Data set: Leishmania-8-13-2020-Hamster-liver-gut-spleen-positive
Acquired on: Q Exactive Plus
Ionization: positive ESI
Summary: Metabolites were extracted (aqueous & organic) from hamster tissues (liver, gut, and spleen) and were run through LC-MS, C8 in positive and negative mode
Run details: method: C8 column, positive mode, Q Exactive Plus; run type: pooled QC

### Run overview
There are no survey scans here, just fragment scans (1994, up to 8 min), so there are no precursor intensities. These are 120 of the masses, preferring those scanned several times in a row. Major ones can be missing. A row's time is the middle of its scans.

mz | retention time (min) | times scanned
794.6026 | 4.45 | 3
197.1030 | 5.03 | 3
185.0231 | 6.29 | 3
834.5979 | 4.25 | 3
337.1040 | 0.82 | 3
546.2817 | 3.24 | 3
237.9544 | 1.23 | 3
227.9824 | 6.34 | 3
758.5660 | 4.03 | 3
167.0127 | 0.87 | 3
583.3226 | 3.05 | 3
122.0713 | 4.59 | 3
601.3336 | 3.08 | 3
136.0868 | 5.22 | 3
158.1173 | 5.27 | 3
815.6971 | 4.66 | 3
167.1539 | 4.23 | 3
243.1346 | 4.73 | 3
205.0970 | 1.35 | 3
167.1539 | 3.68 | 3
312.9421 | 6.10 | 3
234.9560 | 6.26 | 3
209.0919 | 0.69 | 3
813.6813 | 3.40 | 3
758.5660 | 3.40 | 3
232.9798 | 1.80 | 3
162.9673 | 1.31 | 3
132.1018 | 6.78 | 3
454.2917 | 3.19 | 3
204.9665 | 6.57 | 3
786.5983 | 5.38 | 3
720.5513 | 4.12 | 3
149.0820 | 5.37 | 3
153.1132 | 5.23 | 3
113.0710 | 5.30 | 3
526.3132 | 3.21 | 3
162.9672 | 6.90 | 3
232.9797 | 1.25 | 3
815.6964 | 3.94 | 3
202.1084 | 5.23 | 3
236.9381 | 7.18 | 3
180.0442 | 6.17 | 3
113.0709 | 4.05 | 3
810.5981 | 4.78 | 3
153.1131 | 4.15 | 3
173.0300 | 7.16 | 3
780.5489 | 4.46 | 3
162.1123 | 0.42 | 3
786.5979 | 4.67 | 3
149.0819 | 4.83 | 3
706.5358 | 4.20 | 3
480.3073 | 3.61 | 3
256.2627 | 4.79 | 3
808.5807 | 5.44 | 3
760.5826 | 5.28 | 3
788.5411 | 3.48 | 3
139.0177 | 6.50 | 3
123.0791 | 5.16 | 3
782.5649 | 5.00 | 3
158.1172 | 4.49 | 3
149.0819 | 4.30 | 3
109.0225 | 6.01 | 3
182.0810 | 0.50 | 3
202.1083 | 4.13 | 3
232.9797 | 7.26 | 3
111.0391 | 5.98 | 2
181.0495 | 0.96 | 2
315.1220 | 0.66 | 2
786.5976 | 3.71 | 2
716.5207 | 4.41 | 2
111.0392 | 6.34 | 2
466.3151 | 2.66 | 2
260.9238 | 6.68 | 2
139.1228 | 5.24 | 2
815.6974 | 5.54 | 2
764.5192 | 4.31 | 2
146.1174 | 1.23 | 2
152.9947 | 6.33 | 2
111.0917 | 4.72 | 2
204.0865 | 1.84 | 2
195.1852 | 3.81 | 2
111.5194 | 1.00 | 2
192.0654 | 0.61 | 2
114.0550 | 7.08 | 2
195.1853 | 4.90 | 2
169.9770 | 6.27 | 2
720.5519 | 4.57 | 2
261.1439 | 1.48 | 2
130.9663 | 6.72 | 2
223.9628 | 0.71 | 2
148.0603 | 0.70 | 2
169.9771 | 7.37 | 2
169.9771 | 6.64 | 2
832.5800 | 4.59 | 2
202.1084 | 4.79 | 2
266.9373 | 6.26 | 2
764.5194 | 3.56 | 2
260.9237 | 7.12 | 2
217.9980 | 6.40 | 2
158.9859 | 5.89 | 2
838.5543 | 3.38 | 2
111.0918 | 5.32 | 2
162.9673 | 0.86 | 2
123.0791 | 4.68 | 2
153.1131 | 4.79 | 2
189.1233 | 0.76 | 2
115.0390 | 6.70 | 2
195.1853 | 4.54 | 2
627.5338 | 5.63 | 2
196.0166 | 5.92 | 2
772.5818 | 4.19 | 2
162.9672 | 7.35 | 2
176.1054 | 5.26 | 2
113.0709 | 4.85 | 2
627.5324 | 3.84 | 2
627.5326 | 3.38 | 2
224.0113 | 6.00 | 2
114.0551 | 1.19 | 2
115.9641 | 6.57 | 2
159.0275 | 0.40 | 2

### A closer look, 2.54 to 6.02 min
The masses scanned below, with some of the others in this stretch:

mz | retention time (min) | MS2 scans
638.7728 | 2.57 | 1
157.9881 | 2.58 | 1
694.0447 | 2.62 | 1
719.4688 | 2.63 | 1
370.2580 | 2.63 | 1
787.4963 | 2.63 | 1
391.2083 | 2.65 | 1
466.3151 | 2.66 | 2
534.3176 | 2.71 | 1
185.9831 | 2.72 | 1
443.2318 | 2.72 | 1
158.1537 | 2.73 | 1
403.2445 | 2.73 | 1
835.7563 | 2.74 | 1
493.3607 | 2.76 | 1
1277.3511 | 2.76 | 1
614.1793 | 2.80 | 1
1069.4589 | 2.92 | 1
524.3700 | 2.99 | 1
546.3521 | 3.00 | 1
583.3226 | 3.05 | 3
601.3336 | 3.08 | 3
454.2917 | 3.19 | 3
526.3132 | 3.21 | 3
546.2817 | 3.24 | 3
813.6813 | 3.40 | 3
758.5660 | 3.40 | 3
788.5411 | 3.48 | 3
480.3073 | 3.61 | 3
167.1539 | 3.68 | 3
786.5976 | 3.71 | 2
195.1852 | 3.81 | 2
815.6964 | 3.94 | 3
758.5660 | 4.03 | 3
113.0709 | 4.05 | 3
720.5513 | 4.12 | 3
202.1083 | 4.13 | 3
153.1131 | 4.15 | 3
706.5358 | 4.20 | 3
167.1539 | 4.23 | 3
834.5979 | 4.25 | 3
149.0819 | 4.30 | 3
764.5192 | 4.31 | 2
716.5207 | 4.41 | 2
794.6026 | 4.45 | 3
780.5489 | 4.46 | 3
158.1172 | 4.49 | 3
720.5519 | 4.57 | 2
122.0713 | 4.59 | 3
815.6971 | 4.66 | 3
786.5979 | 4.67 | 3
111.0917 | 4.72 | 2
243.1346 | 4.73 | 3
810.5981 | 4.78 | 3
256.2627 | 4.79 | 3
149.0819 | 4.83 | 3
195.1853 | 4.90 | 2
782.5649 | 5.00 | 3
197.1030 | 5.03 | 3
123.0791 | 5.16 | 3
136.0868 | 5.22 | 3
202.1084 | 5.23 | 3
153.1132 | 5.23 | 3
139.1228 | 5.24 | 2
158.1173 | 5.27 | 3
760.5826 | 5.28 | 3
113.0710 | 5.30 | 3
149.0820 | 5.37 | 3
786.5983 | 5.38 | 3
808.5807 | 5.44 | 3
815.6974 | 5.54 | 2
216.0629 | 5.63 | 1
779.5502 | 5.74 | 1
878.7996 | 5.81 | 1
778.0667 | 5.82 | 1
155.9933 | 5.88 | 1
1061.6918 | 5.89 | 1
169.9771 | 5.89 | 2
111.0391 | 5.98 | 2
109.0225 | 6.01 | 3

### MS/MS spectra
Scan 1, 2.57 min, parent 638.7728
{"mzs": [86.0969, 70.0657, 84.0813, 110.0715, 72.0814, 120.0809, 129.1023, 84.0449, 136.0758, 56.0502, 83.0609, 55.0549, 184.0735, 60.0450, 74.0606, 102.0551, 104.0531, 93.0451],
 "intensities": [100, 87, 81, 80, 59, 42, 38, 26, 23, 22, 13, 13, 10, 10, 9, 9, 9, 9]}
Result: By mass alone: 120.0809 C8H10N+, 110.0715 C5H8N3+, 102.0551 C4H8NO2+, 93.0451 C5H5N2+, 86.0969 C5H12N+, 84.0813 C5H10N+, 84.0449 C4H6NO+, 83.0609 C4H7N2+, 74.0606 C3H8NO+, 72.0814 C4H10N+, 70.0657 C4H8N+, 60.0450 C2H6NO+, 56.0502 C3H6N+, 55.0549 C4H7+. Often a marker: 120.0809 (phenylalanine immonium), 110.0715 (histidine immonium), 84.0813 (lysine or pipecolate immonium); isomers are possible.

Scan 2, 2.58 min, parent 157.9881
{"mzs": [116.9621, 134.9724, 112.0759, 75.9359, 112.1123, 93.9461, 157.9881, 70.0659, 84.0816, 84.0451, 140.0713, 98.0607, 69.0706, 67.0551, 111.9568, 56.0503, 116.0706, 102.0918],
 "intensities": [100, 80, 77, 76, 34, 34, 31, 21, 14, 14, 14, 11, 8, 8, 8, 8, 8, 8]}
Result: No annotation.

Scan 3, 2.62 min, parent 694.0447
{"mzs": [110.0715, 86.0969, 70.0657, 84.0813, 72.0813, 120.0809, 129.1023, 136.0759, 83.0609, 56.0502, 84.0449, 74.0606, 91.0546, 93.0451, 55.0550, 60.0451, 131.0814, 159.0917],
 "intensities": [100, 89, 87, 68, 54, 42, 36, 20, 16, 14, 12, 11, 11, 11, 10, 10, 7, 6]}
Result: By mass alone: 159.0917 C10H11N2+, 131.0814 C5H11N2O2+, 120.0809 C8H10N+, 110.0715 C5H8N3+, 93.0451 C5H5N2+, 91.0546 C7H7+, 86.0969 C5H12N+, 84.0813 C5H10N+, 84.0449 C4H6NO+, 83.0609 C4H7N2+, 74.0606 C3H8NO+, 72.0813 C4H10N+, 70.0657 C4H8N+, 60.0451 C2H6NO+, 56.0502 C3H6N+, 55.0550 C4H7+. Often a marker: 120.0809 (phenylalanine immonium), 110.0715 (histidine immonium), 86.0969 (leucine or isoleucine immonium); isomers are possible.

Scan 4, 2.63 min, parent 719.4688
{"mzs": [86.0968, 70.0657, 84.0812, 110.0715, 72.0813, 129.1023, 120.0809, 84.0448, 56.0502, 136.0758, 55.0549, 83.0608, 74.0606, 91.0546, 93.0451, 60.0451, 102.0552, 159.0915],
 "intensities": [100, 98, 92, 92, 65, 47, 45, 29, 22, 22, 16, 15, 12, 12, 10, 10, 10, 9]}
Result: By mass alone: 159.0915 C10H11N2+, 120.0809 C8H10N+, 110.0715 C5H8N3+, 102.0552 C4H8NO2+, 93.0451 C5H5N2+, 91.0546 C7H7+, 86.0968 C5H12N+, 84.0812 C5H10N+, 84.0448 C4H6NO+, 83.0608 C4H7N2+, 74.0606 C3H8NO+, 72.0813 C4H10N+, 70.0657 C4H8N+, 60.0451 C2H6NO+, 56.0502 C3H6N+, 55.0549 C4H7+. Often a marker: 120.0809 (phenylalanine immonium), 110.0715 (histidine immonium), 86.0968 (leucine or isoleucine immonium); isomers are possible.

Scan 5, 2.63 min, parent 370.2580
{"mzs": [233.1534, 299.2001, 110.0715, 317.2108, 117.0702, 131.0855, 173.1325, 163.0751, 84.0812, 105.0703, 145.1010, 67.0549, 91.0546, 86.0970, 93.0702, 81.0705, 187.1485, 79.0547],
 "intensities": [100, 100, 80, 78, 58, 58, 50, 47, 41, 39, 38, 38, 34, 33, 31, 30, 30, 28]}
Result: Composition C20H36NO5+; not identified further. Likely class: Fatty Acyls.
Peaks: 317.2108: C20H29O3+; 299.2001: C20H27O2+; 187.1485: C14H19+; 173.1325: C13H17+; 163.0751: C10H11O2+; 145.1010: C11H13+; 131.0855: C10H11+; 117.0702: C9H9+; 105.0703: C8H9+; 93.0702: C7H9+; 91.0546: C7H7+; 81.0705: C6H9+; 79.0547: C6H7+; 67.0549: C5H7+

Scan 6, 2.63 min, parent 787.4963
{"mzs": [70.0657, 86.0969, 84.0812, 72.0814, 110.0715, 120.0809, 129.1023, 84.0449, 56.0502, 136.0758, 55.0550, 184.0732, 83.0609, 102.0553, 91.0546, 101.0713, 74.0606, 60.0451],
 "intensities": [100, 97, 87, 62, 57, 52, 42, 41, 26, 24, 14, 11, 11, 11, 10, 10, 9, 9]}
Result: By mass alone: 120.0809 C8H10N+, 110.0715 C5H8N3+, 102.0553 C4H8NO2+, 101.0713 C4H9N2O+, 91.0546 C7H7+, 86.0969 C5H12N+, 84.0812 C5H10N+, 84.0449 C4H6NO+, 83.0609 C4H7N2+, 74.0606 C3H8NO+, 72.0814 C4H10N+, 70.0657 C4H8N+, 60.0451 C2H6NO+, 56.0502 C3H6N+, 55.0550 C4H7+. Often a marker: 120.0809 (phenylalanine immonium), 110.0715 (histidine immonium), 84.0812 (lysine or pipecolate immonium); isomers are possible.

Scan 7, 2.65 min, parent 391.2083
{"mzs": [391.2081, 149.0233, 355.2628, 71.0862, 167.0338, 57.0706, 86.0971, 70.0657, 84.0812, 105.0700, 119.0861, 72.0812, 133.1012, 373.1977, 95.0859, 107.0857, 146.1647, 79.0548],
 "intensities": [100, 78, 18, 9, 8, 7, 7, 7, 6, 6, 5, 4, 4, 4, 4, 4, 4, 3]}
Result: Likely formula C20H32O6 ([M+Na]+, ion C20H32NaO6+).
Peaks: 391.2081: precursor; 167.0338: C8H7O4+; 149.0233: C8H5O3+; 133.1012: C10H13+; 119.0861: C9H11+; 107.0857: C8H11+; 105.0700: C8H9+; 95.0859: C7H11+; 79.0548: C6H7+; 71.0862: C5H11+; 57.0706: C4H9+

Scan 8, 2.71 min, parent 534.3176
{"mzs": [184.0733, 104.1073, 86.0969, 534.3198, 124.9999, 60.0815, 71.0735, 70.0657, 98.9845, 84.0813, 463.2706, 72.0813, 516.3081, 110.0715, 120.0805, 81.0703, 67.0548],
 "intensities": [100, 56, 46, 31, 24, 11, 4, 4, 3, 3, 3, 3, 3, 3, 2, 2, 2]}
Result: Probably PC 18:2, C26H48NO8P, as [M+H]+.
Peaks: 534.3198: precursor; 184.0733: C5H15NO4P+; 124.9999: C2H6O4P+; 104.1073: C5H14NO+; 86.0969: C5H12N+; 70.0657: C4H8N+; 60.0815: C3H10N+

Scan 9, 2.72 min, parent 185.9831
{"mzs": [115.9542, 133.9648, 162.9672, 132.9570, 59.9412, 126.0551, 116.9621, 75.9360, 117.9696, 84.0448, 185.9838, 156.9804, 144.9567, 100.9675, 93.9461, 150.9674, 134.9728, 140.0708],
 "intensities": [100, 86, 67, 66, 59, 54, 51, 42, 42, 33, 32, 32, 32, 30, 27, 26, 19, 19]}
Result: Reads as inorganic or metal-containing ion.

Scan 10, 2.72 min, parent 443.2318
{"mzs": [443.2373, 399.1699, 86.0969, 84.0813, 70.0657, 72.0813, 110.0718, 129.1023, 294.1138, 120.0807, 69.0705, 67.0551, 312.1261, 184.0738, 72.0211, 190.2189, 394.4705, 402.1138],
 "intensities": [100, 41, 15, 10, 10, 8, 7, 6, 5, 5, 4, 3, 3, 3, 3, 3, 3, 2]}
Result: Ranked ion formulas (unconfirmed): C28H31N2O3+, score 0.72. Top candidate: [M+H]+ of C28H30N2O3. Under C28H31N2O3+: assigned ions: 399.1699 C25H23N2O3+, 294.1138 C18H16NO3+, 129.1023 C6H13N2O+, 120.0807 C8H10N+, 86.0969 C5H12N+, 84.0813 C5H10N+, 72.0813 C4H10N+, 70.0657 C4H8N+, 69.0705 C5H9+, 67.0551 C5H7+.

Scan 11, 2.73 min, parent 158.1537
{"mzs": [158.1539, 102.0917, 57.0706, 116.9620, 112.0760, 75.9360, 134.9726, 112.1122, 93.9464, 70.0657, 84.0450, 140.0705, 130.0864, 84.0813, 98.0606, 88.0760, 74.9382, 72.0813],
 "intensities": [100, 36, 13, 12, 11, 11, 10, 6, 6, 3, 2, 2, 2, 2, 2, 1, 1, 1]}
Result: Likely formula C9H19NO ([M+H]+, ion C9H20NO+). This scan alone may not settle the call.
Peaks: 158.1539: precursor; 112.1122: C7H14N+; 102.0917: C5H12NO+; 84.0813: C5H10N+; 70.0657: C4H8N+; 57.0706: C4H9+

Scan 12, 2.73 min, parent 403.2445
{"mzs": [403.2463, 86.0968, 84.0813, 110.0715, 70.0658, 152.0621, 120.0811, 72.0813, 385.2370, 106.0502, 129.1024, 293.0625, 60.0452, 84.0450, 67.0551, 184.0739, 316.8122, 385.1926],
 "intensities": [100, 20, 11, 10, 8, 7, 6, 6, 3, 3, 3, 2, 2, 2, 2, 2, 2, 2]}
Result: Neutral losses: H2O to 385.2370. Ranked ion formulas (unconfirmed): C20H31N6O3+, score 0.69. Top candidate: [M+H]+ of C20H30N6O3. Under C20H31N6O3+: assigned product ions: 385.2370 C20H29N6O2+, 129.1024 C6H13N2O+, 120.0811 C8H10N+, 110.0715 C5H8N3+, 106.0502 C3H8NO3+, 86.0968 C5H12N+, 84.0813 C5H10N+, 84.0450 C4H6NO+, 72.0813 C4H10N+, 70.0658 C4H8N+, 67.0551 C5H7+, 60.0452 C2H6NO+.

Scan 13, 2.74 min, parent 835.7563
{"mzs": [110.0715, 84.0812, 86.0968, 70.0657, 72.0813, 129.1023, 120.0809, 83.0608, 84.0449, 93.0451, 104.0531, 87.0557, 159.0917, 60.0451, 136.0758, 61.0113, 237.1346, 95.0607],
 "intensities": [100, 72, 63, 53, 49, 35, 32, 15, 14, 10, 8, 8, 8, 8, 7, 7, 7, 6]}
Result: By mass alone: 159.0917 C10H11N2+, 120.0809 C8H10N+, 110.0715 C5H8N3+, 95.0607 C5H7N2+, 93.0451 C5H5N2+, 87.0557 C3H7N2O+, 86.0968 C5H12N+, 84.0812 C5H10N+, 84.0449 C4H6NO+, 83.0608 C4H7N2+, 72.0813 C4H10N+, 70.0657 C4H8N+, 60.0451 C2H6NO+. Often a marker: 120.0809 (phenylalanine immonium), 110.0715 (histidine immonium), 86.0968 (leucine or isoleucine immonium); isomers are possible.

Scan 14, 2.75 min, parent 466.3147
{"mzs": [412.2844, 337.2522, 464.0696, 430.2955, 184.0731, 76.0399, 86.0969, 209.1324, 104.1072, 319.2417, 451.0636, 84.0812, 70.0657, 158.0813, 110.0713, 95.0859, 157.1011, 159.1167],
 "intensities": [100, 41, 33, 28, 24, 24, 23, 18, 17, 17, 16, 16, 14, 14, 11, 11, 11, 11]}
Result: Likely glycocholic acid, CC(CCC(=O)NCC(=O)O)C1CCC2C3C(O)CC4CC(O)CCC4(C)C3CC(O)C12C (C26H43NO6, [M+H]+). Likely class: Steroids and steroid derivatives.
Ranked candidates for C26H43NO6 [M+H]+: 0.78 glycocholic acid, CC(CCC(=O)NCC(=O)O)C1CCC2C3C(O)CC4CC(O)CCC4(C)C3CC(O)C12C; 0.05 CC(CCC(=O)NCC(=O)O)C1CCC2C3(O)CCC4CC(O)CCC4(C)C3CC(O)C12C; 0.17 none of these
Peaks: 430.2955: C26H40NO4+; 412.2844: C26H38NO3+; 337.2522: C24H33O+; 319.2417: C24H31+; 209.1324: C16H17+; 159.1167: C12H15+; 158.0813: C7H12NO3+ (*C(C)CCC(=O)NCC(=O)O); 157.1011: C12H13+; 104.1072: C5H14NO+; 95.0859: C7H11+; 86.0969: C5H12N+; 84.0812: C5H10N+; 76.0399: C2H6NO2+; 70.0657: C4H8N+

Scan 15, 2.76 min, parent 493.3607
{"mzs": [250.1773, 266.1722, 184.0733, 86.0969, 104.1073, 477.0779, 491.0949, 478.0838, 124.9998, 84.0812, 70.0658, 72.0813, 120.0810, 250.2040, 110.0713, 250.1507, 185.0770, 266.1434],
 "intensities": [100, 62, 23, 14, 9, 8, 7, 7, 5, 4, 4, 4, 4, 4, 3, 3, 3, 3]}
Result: Tentative composition C26H50N2NaO5+. Another ion of the same compound would help confirm this.
Peaks: 266.1722: C13H25NNaO3+; 250.1773: C13H25NNaO2+; 104.1073: C5H14NO+; 86.0969: C5H12N+; 84.0812: C5H10N+; 70.0658: C4H8N+

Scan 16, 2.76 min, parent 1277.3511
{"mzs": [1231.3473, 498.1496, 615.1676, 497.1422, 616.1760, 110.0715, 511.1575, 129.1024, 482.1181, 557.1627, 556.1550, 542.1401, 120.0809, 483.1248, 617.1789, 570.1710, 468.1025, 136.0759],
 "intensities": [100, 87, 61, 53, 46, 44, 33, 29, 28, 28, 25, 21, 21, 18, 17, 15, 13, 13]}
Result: By mass alone: 120.0809 C8H10N+, 110.0715 C5H8N3+. Often a marker: 120.0809 (phenylalanine immonium), 110.0715 (histidine immonium); isomers are possible.

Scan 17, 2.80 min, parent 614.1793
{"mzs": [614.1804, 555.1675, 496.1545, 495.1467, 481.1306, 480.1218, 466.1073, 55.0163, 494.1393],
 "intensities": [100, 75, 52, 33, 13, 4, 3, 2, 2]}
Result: Ranked ion formulas (unconfirmed): C29H32N3O10S+, score 0.11.

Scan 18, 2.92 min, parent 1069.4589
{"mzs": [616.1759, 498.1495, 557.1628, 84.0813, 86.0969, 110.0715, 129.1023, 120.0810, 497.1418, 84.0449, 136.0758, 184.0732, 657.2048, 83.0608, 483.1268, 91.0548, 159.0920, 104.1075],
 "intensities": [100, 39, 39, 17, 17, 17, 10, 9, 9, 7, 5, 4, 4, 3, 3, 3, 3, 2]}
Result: By mass alone: 120.0810 C8H10N+, 110.0715 C5H8N3+, 86.0969 C5H12N+, 84.0813 C5H10N+, 84.0449 C4H6NO+. Often a marker: 110.0715 (histidine immonium), 84.0813 (lysine or pipecolate immonium); isomers are possible.

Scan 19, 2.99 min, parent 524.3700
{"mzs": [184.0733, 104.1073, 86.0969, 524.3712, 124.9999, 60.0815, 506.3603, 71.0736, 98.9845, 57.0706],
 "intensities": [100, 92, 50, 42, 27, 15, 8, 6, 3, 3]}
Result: Level 3: LPC 18:0 | C26H54NO7P | [M+H]+.
Peaks: 524.3712: precursor; 506.3603: C26H53NO6P+; 184.0733: C5H15NO4P+; 124.9999: C2H6O4P+; 104.1073: C5H14NO+; 86.0969: C5H12N+; 60.0815: C3H10N+

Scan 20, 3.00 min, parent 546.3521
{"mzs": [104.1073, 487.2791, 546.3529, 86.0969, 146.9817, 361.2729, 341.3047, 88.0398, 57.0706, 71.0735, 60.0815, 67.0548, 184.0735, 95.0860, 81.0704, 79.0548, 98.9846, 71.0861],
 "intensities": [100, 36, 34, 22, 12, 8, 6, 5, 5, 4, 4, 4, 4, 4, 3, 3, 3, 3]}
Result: Elutes with scan 19, and together they fit one molecule, C26H54NO7P, as [M+H]+ there and [M+Na]+ here. So this ion is probably C26H54NNaO7P+.
Peaks: 546.3529: precursor; 487.2791: C23H45NaO7P+; 341.3047: C21H41O3+; 146.9817: C2H5NaO4P+; 104.1073: C5H14NO+; 88.0398: C3H6NO2+; 86.0969: C5H12N+; 60.0815: C3H10N+; 57.0706: C4H9+

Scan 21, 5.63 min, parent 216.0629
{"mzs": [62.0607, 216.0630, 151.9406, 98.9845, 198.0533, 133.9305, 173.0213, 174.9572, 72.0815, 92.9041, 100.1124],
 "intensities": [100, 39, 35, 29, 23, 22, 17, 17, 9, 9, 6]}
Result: glycerol-3-phosphoethanolamine, NCCOP(=O)(O)OCC(O)CO; C5H14NO6P, [M+H]+. No standard was run. Likely class: Glycerophospholipids.
Ranked candidates for C5H14NO6P [M+H]+: 0.92 glycerol-3-phosphoethanolamine, NCCOP(=O)(O)OCC(O)CO; 0.08 none of these
Peaks: 216.0630: precursor; 198.0533: C5H13NO5P+; 173.0213: C3H10O6P+; 98.9845: H4O4P+; 72.0815: C4H10N+; 62.0607: C2H8NO+

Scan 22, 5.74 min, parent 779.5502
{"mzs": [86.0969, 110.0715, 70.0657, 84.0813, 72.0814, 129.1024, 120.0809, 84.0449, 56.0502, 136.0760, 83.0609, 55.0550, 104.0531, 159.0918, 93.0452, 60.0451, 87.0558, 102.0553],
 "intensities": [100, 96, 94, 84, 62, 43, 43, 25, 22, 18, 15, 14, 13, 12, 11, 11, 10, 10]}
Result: By mass alone: 159.0918 C10H11N2+, 136.0760 C8H10NO+, 120.0809 C8H10N+, 110.0715 C5H8N3+, 102.0553 C4H8NO2+, 93.0452 C5H5N2+, 87.0558 C3H7N2O+, 86.0969 C5H12N+, 84.0813 C5H10N+, 84.0449 C4H6NO+, 83.0609 C4H7N2+, 72.0814 C4H10N+, 70.0657 C4H8N+, 60.0451 C2H6NO+, 56.0502 C3H6N+, 55.0550 C4H7+. Often a marker: 136.0760 (tyrosine immonium), 120.0809 (phenylalanine immonium), 110.0715 (histidine immonium); isomers are possible.

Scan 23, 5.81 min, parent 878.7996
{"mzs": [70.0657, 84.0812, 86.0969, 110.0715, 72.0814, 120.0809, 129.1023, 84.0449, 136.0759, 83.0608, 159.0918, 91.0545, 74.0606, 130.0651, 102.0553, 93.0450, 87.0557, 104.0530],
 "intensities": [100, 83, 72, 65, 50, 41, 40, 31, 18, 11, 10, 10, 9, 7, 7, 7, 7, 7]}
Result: By mass alone: 159.0918 C10H11N2+, 130.0651 C9H8N+, 120.0809 C8H10N+, 110.0715 C5H8N3+, 102.0553 C4H8NO2+, 93.0450 C5H5N2+, 91.0545 C7H7+, 87.0557 C3H7N2O+, 86.0969 C5H12N+, 84.0812 C5H10N+, 84.0449 C4H6NO+, 83.0608 C4H7N2+, 74.0606 C3H8NO+, 72.0814 C4H10N+, 70.0657 C4H8N+. Often a marker: 120.0809 (phenylalanine immonium), 110.0715 (histidine immonium), 84.0812 (lysine or pipecolate immonium); isomers are possible.

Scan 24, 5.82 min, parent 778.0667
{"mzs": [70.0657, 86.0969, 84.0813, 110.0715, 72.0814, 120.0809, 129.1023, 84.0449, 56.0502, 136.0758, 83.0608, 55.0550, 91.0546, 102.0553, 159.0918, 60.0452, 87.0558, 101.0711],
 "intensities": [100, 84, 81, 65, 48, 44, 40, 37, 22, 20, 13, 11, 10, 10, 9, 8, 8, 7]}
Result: By mass alone: 159.0918 C10H11N2+, 120.0809 C8H10N+, 110.0715 C5H8N3+, 102.0553 C4H8NO2+, 101.0711 C4H9N2O+, 91.0546 C7H7+, 87.0558 C3H7N2O+, 86.0969 C5H12N+, 84.0813 C5H10N+, 84.0449 C4H6NO+, 83.0608 C4H7N2+, 72.0814 C4H10N+, 70.0657 C4H8N+, 60.0452 C2H6NO+, 56.0502 C3H6N+, 55.0550 C4H7+. Often a marker: 120.0809 (phenylalanine immonium), 110.0715 (histidine immonium), 84.0813 (lysine or pipecolate immonium); isomers are possible.

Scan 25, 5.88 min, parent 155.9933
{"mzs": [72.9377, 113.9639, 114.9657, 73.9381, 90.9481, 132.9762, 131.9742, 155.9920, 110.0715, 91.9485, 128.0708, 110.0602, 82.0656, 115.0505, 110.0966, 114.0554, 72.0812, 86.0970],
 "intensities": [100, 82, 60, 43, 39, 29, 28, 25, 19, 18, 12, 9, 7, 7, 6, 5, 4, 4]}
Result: Reads as inorganic or metal-containing ion.

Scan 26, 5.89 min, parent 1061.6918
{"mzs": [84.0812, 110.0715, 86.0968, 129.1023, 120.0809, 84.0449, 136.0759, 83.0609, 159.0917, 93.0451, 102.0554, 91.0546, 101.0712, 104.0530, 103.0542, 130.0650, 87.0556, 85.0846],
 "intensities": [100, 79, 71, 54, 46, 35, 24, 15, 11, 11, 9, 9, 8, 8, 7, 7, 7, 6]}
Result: By mass alone: 159.0917 C10H11N2+, 130.0650 C9H8N+, 120.0809 C8H10N+, 110.0715 C5H8N3+, 103.0542 C8H7+, 102.0554 C4H8NO2+, 101.0712 C4H9N2O+, 93.0451 C5H5N2+, 91.0546 C7H7+, 87.0556 C3H7N2O+, 86.0968 C5H12N+, 84.0812 C5H10N+, 84.0449 C4H6NO+, 83.0609 C4H7N2+. Often a marker: 120.0809 (phenylalanine immonium), 110.0715 (histidine immonium), 84.0812 (lysine or pipecolate immonium); isomers are possible.

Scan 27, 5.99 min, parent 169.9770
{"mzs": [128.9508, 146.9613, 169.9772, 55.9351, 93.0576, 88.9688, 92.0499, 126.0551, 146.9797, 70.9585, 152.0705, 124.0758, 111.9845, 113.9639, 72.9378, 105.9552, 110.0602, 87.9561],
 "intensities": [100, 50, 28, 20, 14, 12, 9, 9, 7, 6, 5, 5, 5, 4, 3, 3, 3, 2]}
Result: Reads as inorganic or metal-containing ion.

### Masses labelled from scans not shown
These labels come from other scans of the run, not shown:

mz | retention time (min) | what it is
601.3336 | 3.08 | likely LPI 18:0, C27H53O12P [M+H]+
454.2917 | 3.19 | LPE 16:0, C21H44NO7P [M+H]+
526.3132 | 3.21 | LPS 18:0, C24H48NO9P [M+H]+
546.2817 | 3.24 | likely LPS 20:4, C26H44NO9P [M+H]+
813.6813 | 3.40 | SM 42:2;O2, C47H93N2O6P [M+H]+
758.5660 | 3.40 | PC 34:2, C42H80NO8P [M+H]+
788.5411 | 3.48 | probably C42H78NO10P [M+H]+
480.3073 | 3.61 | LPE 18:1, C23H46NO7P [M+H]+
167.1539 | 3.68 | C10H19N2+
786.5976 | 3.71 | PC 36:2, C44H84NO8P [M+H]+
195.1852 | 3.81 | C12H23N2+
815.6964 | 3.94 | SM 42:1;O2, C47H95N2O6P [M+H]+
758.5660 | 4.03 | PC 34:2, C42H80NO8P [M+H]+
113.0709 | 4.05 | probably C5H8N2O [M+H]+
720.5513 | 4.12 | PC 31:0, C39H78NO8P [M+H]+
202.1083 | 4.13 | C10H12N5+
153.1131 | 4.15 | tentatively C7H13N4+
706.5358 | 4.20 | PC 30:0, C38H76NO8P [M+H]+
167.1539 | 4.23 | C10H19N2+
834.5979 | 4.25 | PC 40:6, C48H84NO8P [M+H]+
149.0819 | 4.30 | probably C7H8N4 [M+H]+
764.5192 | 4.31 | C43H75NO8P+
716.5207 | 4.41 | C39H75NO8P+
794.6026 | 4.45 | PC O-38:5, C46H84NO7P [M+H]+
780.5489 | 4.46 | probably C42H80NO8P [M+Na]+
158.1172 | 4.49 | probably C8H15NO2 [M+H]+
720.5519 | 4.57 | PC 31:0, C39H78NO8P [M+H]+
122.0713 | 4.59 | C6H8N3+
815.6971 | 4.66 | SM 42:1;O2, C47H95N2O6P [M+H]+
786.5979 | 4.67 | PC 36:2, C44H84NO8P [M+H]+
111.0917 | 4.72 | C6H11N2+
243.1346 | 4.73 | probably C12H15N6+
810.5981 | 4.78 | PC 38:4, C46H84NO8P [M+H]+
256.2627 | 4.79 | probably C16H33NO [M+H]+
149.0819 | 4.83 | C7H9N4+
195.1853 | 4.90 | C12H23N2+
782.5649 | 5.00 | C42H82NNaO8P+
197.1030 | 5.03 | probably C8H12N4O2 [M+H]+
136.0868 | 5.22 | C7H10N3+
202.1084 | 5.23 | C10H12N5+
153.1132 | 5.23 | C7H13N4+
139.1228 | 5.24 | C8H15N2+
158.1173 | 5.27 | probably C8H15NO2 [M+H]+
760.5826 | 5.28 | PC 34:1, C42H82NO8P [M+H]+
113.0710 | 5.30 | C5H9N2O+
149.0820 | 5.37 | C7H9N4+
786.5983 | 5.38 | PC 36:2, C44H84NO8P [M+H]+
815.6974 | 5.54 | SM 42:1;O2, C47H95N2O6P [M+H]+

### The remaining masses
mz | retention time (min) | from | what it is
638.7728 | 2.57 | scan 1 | unknown
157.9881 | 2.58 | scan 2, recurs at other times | unknown (perhaps background, or a peak's tail)
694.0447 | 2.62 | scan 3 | unknown
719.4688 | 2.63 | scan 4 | unknown
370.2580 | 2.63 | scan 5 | C20H36NO5+
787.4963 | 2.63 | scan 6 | unknown
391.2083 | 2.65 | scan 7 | probably C20H32O6 [M+Na]+
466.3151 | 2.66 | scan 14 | likely glycocholic acid, C26H43NO6 [M+H]+
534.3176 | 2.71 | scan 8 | likely PC 18:2, C26H48NO8P [M+H]+
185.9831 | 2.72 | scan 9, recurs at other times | probably an inorganic or metal-containing ion (perhaps background, or a peak's tail)
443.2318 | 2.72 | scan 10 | unknown
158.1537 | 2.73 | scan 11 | probably C9H19NO [M+H]+
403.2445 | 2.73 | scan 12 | unknown
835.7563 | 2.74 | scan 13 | unknown
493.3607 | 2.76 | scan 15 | tentatively C26H50N2NaO5+
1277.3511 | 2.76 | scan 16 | unknown
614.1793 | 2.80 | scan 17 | unknown
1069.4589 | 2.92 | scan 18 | unknown
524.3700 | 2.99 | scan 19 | LPC 18:0, C26H54NO7P [M+H]+
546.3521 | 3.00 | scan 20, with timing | probably [M+Na]+ of the molecule that gives 524.3700 (LPC 18:0)
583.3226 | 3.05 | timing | probably [M+H-H2O]+ of the molecule that gives 601.3336 (likely LPI 18:0)
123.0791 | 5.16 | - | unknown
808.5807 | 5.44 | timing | probably [M+Na]+ of the molecule that gives 786.5983 (PC 36:2)
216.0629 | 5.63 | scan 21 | glycerol-3-phosphoethanolamine, C5H14NO6P [M+H]+
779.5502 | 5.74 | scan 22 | unknown
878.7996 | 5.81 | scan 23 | unknown
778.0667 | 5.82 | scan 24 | unknown
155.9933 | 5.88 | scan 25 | probably an inorganic or metal-containing ion
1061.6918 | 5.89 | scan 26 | unknown
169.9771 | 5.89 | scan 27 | probably an inorganic or metal-containing ion
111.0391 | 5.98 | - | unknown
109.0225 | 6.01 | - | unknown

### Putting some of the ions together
- At 2.99 min, 2 masses probably come from one molecule, LPC 18:0 (C26H54NO7P): 524.3700 [M+H]+ and 546.3521 [M+Na]+.
- At 3.08 min, 2 masses probably come from one molecule, likely LPI 18:0 (C27H53O12P): 601.3336 [M+H]+ and 583.3226 [M+H-H2O]+.
- At 5.38 min, 2 masses probably come from one molecule, PC 36:2 (C44H84NO8P): 786.5983 [M+H]+ and 808.5807 [M+Na]+.